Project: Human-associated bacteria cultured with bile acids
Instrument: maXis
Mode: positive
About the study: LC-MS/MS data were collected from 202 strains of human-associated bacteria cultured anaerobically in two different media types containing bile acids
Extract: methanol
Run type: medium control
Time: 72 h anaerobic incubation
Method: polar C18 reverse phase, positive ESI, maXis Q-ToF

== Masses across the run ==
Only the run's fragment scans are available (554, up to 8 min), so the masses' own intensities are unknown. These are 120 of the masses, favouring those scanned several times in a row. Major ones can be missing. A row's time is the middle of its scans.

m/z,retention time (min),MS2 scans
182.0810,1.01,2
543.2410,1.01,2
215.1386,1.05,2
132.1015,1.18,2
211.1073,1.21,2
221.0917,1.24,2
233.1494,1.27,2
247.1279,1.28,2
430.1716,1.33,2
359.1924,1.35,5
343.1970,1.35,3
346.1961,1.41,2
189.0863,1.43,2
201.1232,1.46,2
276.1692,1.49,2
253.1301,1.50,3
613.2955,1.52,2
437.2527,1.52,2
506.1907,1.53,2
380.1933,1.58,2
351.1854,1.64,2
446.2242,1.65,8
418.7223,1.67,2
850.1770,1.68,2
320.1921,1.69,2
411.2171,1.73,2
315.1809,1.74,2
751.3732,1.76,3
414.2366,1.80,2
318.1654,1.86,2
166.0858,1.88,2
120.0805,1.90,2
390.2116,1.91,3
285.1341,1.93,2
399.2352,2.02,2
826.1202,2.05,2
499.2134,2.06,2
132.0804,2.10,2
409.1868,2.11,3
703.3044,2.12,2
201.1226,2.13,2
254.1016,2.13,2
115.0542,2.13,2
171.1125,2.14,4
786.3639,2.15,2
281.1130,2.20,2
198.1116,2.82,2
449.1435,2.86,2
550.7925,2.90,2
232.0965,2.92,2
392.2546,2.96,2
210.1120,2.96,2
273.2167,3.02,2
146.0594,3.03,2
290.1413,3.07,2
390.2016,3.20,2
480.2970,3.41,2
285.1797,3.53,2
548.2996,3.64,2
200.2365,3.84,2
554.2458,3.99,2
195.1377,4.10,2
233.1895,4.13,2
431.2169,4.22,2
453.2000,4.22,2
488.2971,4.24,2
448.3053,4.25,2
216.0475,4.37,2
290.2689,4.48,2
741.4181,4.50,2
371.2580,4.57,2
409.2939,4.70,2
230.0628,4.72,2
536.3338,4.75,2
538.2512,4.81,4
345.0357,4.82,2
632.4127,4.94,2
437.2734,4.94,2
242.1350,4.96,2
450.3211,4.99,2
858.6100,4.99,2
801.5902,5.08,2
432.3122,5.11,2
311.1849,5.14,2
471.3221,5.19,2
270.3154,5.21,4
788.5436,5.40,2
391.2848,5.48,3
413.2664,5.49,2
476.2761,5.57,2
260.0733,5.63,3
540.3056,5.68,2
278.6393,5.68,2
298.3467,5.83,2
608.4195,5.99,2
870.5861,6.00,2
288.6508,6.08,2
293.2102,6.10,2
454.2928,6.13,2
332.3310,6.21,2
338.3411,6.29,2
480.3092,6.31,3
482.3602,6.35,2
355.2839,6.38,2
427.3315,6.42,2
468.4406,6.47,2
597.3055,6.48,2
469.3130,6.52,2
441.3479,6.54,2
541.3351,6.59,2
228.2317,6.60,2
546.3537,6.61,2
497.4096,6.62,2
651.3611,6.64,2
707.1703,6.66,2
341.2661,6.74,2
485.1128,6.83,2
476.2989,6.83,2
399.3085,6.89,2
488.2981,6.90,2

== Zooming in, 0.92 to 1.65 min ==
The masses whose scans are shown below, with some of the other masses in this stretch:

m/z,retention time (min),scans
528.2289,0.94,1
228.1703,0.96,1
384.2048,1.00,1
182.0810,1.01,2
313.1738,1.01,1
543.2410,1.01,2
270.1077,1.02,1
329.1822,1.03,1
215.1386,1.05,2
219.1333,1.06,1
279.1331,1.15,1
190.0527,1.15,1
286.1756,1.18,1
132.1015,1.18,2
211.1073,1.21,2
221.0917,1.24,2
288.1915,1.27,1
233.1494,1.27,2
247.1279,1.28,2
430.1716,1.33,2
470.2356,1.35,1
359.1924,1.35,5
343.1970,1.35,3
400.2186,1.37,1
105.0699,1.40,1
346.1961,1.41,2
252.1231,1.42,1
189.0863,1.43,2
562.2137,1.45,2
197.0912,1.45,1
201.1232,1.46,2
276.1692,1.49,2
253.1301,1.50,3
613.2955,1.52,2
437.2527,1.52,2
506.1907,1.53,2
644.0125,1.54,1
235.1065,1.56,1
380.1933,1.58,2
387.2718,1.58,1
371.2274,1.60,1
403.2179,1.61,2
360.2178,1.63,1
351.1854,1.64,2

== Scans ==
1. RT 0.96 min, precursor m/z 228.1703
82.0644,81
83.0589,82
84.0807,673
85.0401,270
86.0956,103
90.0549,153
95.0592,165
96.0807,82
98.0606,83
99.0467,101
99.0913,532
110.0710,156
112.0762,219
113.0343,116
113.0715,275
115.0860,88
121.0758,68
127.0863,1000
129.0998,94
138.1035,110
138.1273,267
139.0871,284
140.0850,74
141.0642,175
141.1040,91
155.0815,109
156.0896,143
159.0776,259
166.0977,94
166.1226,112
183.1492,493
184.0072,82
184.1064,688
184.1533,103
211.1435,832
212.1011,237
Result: Fragments: 211.1435 C11H19N2O2+, 127.0863 C6H11N2O+, 84.0807 C5H10N+. Ion formula probably C11H22N3O2+.

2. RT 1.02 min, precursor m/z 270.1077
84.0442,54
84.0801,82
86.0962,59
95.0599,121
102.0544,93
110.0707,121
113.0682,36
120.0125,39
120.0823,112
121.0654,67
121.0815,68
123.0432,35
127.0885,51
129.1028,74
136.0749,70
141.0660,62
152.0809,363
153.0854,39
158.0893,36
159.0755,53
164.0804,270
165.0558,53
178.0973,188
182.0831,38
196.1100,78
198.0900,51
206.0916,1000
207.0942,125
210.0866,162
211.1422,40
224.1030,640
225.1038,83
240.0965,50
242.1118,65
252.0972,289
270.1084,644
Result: Ion formula C11H16N3O5+; adduct and structure open.

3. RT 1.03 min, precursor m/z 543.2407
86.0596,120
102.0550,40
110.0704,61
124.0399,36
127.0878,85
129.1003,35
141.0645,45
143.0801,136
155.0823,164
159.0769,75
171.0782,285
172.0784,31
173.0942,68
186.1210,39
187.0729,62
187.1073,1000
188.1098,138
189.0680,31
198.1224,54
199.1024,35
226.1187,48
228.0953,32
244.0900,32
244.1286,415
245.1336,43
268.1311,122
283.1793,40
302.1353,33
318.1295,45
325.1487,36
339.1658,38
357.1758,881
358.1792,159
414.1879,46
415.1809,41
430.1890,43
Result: Ion C22H35N6O10+, likely [M+H]+ of C22H34N6O10; structure open.

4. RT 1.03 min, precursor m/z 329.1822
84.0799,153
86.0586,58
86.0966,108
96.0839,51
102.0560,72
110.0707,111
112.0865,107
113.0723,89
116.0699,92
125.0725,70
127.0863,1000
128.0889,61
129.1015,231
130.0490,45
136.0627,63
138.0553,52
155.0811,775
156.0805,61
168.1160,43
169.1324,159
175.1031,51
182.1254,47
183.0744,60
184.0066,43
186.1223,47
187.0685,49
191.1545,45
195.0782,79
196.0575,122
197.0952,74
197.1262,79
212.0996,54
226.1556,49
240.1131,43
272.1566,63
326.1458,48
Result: Ion C14H25N4O5+, likely [M+H]+ of C14H24N4O5; structure open.
Structure candidates for C14H24N4O5 [M+H]+, most likely first: 0.13 CC(C)C(NC(=O)C1CCCN1C(=O)CN)C(=O)NCC(=O)O (in silico); 0.87 something else

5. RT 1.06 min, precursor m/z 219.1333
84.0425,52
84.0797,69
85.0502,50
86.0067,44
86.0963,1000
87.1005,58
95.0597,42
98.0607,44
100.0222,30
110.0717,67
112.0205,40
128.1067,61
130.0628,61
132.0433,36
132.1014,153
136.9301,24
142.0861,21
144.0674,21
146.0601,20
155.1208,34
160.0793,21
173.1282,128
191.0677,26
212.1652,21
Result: Ion C9H19N2O4+, likely [M+H]+ of C9H18N2O4; structure open. Class: Carboxylic acids and derivatives.

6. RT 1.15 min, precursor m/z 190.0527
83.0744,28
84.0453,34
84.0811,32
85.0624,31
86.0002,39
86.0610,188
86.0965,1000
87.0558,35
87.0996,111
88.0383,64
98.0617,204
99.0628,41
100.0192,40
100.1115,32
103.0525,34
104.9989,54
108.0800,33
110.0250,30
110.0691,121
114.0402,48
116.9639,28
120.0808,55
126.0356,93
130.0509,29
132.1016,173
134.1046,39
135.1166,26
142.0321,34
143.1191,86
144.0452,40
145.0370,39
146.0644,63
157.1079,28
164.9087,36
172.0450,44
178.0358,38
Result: Ion formula probably C7H12NO3S+. The call may need more than this one scan.
Structure candidates for C7H11NO3S [M+H]+, most likely first: 0.10 2-(2-oxopropyl)-1,3-thiazolidine-4-carboxylic acid, CC(=O)CC1NC(C(=O)O)CS1; 0.04 2-propanoyl-1,3-thiazolidine-4-carboxylic acid, CCC(=O)C1NC(C(=O)O)CS1; 0.86 something else

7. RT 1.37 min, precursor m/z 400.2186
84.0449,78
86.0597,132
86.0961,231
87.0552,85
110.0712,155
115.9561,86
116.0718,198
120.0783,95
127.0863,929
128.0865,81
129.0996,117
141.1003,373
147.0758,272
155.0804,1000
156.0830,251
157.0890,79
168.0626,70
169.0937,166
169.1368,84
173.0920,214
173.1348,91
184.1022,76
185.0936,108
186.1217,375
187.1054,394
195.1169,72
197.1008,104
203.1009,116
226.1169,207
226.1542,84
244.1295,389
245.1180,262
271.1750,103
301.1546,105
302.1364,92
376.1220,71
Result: Ion formula probably C17H30N5O6+.

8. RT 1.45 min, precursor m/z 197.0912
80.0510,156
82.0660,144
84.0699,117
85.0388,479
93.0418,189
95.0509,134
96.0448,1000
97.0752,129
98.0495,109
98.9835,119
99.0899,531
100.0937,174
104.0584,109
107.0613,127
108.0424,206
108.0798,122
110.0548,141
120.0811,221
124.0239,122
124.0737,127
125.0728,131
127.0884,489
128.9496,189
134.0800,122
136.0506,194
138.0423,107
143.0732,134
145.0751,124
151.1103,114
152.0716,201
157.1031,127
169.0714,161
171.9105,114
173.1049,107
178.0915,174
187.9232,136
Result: Ion formula probably C9H13N2O3+. This scan alone may not settle the call.

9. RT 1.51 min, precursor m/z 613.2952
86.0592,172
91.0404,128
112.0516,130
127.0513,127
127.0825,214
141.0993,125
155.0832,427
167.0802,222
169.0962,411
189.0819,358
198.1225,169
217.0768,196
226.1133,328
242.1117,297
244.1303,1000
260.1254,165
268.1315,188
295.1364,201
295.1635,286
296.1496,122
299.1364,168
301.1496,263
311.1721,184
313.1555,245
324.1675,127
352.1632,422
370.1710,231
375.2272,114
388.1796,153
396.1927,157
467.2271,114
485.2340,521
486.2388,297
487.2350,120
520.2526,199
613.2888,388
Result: Ion C25H41N8O10+, likely [M+H]+ of C25H40N8O10; structure open. This scan alone may not settle the call.

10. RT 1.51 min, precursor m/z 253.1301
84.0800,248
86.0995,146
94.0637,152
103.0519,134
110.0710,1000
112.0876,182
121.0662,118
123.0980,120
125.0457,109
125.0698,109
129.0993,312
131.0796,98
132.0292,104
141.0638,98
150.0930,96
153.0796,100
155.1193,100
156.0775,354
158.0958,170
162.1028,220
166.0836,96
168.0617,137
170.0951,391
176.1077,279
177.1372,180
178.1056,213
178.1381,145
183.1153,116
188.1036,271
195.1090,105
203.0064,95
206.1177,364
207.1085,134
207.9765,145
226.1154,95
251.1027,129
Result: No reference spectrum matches. No confident formula. By mass alone: 158.0958 C11H12N+, 110.0710 C5H8N3+, 84.0800 C5H10N+. Possible markers: 110.0710 (histidine immonium), 84.0800 (lysine or pipecolate immonium).

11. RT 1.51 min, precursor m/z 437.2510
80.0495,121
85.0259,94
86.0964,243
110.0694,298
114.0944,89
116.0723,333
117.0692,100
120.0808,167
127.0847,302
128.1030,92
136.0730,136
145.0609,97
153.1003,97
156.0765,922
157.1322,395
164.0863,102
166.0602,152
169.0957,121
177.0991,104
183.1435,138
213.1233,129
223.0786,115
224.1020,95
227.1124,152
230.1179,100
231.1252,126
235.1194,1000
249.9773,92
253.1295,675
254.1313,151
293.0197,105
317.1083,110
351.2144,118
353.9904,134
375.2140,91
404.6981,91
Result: Ion formula probably C20H33N6O5+.

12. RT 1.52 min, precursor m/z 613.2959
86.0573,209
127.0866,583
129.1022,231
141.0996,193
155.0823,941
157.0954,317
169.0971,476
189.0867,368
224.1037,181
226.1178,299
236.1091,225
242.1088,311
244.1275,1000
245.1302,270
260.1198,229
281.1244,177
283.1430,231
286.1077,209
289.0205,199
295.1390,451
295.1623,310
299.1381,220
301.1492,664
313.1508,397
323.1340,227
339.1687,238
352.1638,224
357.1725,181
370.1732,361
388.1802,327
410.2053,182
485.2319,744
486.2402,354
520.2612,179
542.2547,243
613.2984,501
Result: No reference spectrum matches. No confident formula. By mass alone: 169.0971 C8H13N2O2+, 129.1022 C6H13N2O+, 127.0866 C6H11N2O+.

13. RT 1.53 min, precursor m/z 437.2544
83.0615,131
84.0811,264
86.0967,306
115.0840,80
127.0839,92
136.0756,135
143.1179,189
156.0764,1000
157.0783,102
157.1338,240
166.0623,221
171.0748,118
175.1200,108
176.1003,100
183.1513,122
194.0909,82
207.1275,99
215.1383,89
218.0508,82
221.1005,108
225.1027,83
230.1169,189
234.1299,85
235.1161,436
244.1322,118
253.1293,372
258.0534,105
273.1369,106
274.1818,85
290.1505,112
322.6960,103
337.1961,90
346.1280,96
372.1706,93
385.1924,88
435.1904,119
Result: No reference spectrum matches. No confident formula. By mass alone: 157.1338 C8H17N2O+, 156.0764 C6H10N3O2+, 143.1179 C7H15N2O+, 86.0967 C5H12N+, 84.0811 C5H10N+. Possible markers: 86.0967 (leucine or isoleucine immonium), 84.0811 (lysine or pipecolate immonium).

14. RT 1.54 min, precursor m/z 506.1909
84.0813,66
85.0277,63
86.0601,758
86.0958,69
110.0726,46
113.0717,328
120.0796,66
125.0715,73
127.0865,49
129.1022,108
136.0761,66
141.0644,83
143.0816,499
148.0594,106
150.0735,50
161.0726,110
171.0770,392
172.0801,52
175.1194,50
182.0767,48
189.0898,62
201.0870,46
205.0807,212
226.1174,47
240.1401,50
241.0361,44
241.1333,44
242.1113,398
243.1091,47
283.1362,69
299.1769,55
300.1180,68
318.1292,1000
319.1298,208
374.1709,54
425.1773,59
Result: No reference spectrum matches. No confident formula. By mass alone: 143.0816 C6H11N2O2+, 129.1022 C6H13N2O+, 86.0958 C5H12N+, 86.0601 C4H8NO+, 84.0813 C5H10N+.

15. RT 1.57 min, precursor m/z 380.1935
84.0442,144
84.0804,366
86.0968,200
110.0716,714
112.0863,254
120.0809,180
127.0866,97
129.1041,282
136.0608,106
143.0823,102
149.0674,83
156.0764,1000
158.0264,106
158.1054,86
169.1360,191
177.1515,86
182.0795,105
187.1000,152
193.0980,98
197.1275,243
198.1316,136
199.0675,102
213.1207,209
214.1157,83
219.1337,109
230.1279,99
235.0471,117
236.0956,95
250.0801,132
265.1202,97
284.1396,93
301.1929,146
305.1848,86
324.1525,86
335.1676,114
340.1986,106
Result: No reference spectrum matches. No confident formula. By mass alone: 156.0764 C6H10N3O2+, 120.0809 C8H10N+, 112.0863 C5H10N3+, 86.0968 C5H12N+, 84.0804 C5H10N+. Possible markers: 120.0809 (phenylalanine immonium), 86.0968 (leucine or isoleucine immonium), 84.0804 (lysine or pipecolate immonium).

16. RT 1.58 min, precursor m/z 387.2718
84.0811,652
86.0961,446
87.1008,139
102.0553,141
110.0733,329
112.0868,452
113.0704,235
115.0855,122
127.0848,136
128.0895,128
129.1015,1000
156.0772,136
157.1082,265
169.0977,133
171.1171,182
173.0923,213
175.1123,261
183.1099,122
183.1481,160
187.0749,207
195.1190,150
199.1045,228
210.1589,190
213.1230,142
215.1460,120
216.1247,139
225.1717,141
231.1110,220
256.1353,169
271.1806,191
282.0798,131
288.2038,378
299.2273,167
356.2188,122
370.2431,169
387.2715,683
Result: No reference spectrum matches. Ranked ion formulas (unconfirmed): C17H35N6O4+, score 0.48. By mass alone: 157.1082 C6H13N4O+, 113.0704 C5H9N2O+, 112.0868 C5H10N3+, 86.0961 C5H12N+, 84.0811 C5H10N+. Possible markers: 86.0961 (leucine or isoleucine immonium), 84.0811 (lysine or pipecolate immonium).

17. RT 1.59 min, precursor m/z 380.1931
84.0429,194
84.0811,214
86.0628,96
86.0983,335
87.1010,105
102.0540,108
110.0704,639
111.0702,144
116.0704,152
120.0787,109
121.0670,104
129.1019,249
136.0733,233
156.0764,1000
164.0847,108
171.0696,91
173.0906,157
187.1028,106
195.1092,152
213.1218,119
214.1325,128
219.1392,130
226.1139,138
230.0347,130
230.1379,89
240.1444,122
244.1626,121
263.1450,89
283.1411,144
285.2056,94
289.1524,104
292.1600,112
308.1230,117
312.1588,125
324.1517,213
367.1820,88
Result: Ion formula probably C17H26N5O5+. This ion alone may not settle the call.

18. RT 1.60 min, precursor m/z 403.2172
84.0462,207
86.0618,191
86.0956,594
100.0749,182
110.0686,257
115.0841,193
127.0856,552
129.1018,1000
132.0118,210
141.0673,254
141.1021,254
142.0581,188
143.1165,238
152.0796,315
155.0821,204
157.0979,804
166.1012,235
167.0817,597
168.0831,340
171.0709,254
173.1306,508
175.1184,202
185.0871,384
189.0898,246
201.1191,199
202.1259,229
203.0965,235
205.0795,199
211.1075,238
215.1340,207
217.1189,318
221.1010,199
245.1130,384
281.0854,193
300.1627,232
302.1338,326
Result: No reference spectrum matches. No confident formula. By mass alone: 141.1021 C7H13N2O+, 129.1018 C6H13N2O+, 86.0956 C5H12N+. Possible markers: 86.0956 (leucine or isoleucine immonium).

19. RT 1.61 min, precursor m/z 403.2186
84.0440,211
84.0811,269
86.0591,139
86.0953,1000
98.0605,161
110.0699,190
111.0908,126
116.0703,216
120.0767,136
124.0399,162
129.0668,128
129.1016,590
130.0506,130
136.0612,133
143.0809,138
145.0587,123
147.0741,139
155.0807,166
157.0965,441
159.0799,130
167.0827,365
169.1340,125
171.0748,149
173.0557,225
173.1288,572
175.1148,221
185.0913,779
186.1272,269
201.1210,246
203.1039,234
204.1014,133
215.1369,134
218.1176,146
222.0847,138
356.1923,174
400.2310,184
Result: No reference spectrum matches. No confident formula. By mass alone: 173.0557 C6H9N2O4+, 116.0703 C5H10NO2+, 98.0605 C5H8NO+, 84.0811 C5H10N+, 84.0440 C4H6NO+. Possible markers: 84.0811 (lysine or pipecolate immonium), 84.0440 (glutamate or glutamine fragment).

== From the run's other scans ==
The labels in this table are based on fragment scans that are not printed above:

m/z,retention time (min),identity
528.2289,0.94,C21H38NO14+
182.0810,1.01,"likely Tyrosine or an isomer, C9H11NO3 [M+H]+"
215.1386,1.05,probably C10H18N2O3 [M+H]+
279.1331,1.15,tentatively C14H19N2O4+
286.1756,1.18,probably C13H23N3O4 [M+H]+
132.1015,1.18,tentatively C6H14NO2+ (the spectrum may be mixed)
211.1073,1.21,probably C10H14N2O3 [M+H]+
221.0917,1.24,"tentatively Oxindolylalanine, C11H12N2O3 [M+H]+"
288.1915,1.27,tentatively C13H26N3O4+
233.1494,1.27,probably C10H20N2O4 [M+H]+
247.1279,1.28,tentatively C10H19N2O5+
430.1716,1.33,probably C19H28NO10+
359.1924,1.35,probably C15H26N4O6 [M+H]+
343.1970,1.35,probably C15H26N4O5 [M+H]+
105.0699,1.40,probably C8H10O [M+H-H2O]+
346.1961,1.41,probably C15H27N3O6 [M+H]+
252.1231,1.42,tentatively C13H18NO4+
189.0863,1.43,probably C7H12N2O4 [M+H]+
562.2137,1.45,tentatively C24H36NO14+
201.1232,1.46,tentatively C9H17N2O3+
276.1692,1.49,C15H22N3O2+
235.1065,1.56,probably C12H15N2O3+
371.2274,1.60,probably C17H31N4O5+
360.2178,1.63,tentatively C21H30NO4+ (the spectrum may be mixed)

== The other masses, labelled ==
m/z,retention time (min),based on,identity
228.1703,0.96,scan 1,tentatively C11H22N3O2+
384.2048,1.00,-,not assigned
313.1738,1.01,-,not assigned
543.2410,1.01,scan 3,probably C22H34N6O10 [M+H]+
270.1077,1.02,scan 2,C11H16N3O5+
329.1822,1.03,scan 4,probably C14H24N4O5 [M+H]+
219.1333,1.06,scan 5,probably C9H18N2O4 [M+H]+
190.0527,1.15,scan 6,tentatively C7H12NO3S+
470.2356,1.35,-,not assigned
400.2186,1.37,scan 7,tentatively C17H30N5O6+
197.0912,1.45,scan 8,tentatively C9H13N2O3+
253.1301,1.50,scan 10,not assigned
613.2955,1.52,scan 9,probably C25H40N8O10 [M+H]+
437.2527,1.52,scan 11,tentatively C20H33N6O5+
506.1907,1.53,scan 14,not assigned
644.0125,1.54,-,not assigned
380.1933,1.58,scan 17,tentatively C17H26N5O5+
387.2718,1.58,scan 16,not assigned
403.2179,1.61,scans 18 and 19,not assigned
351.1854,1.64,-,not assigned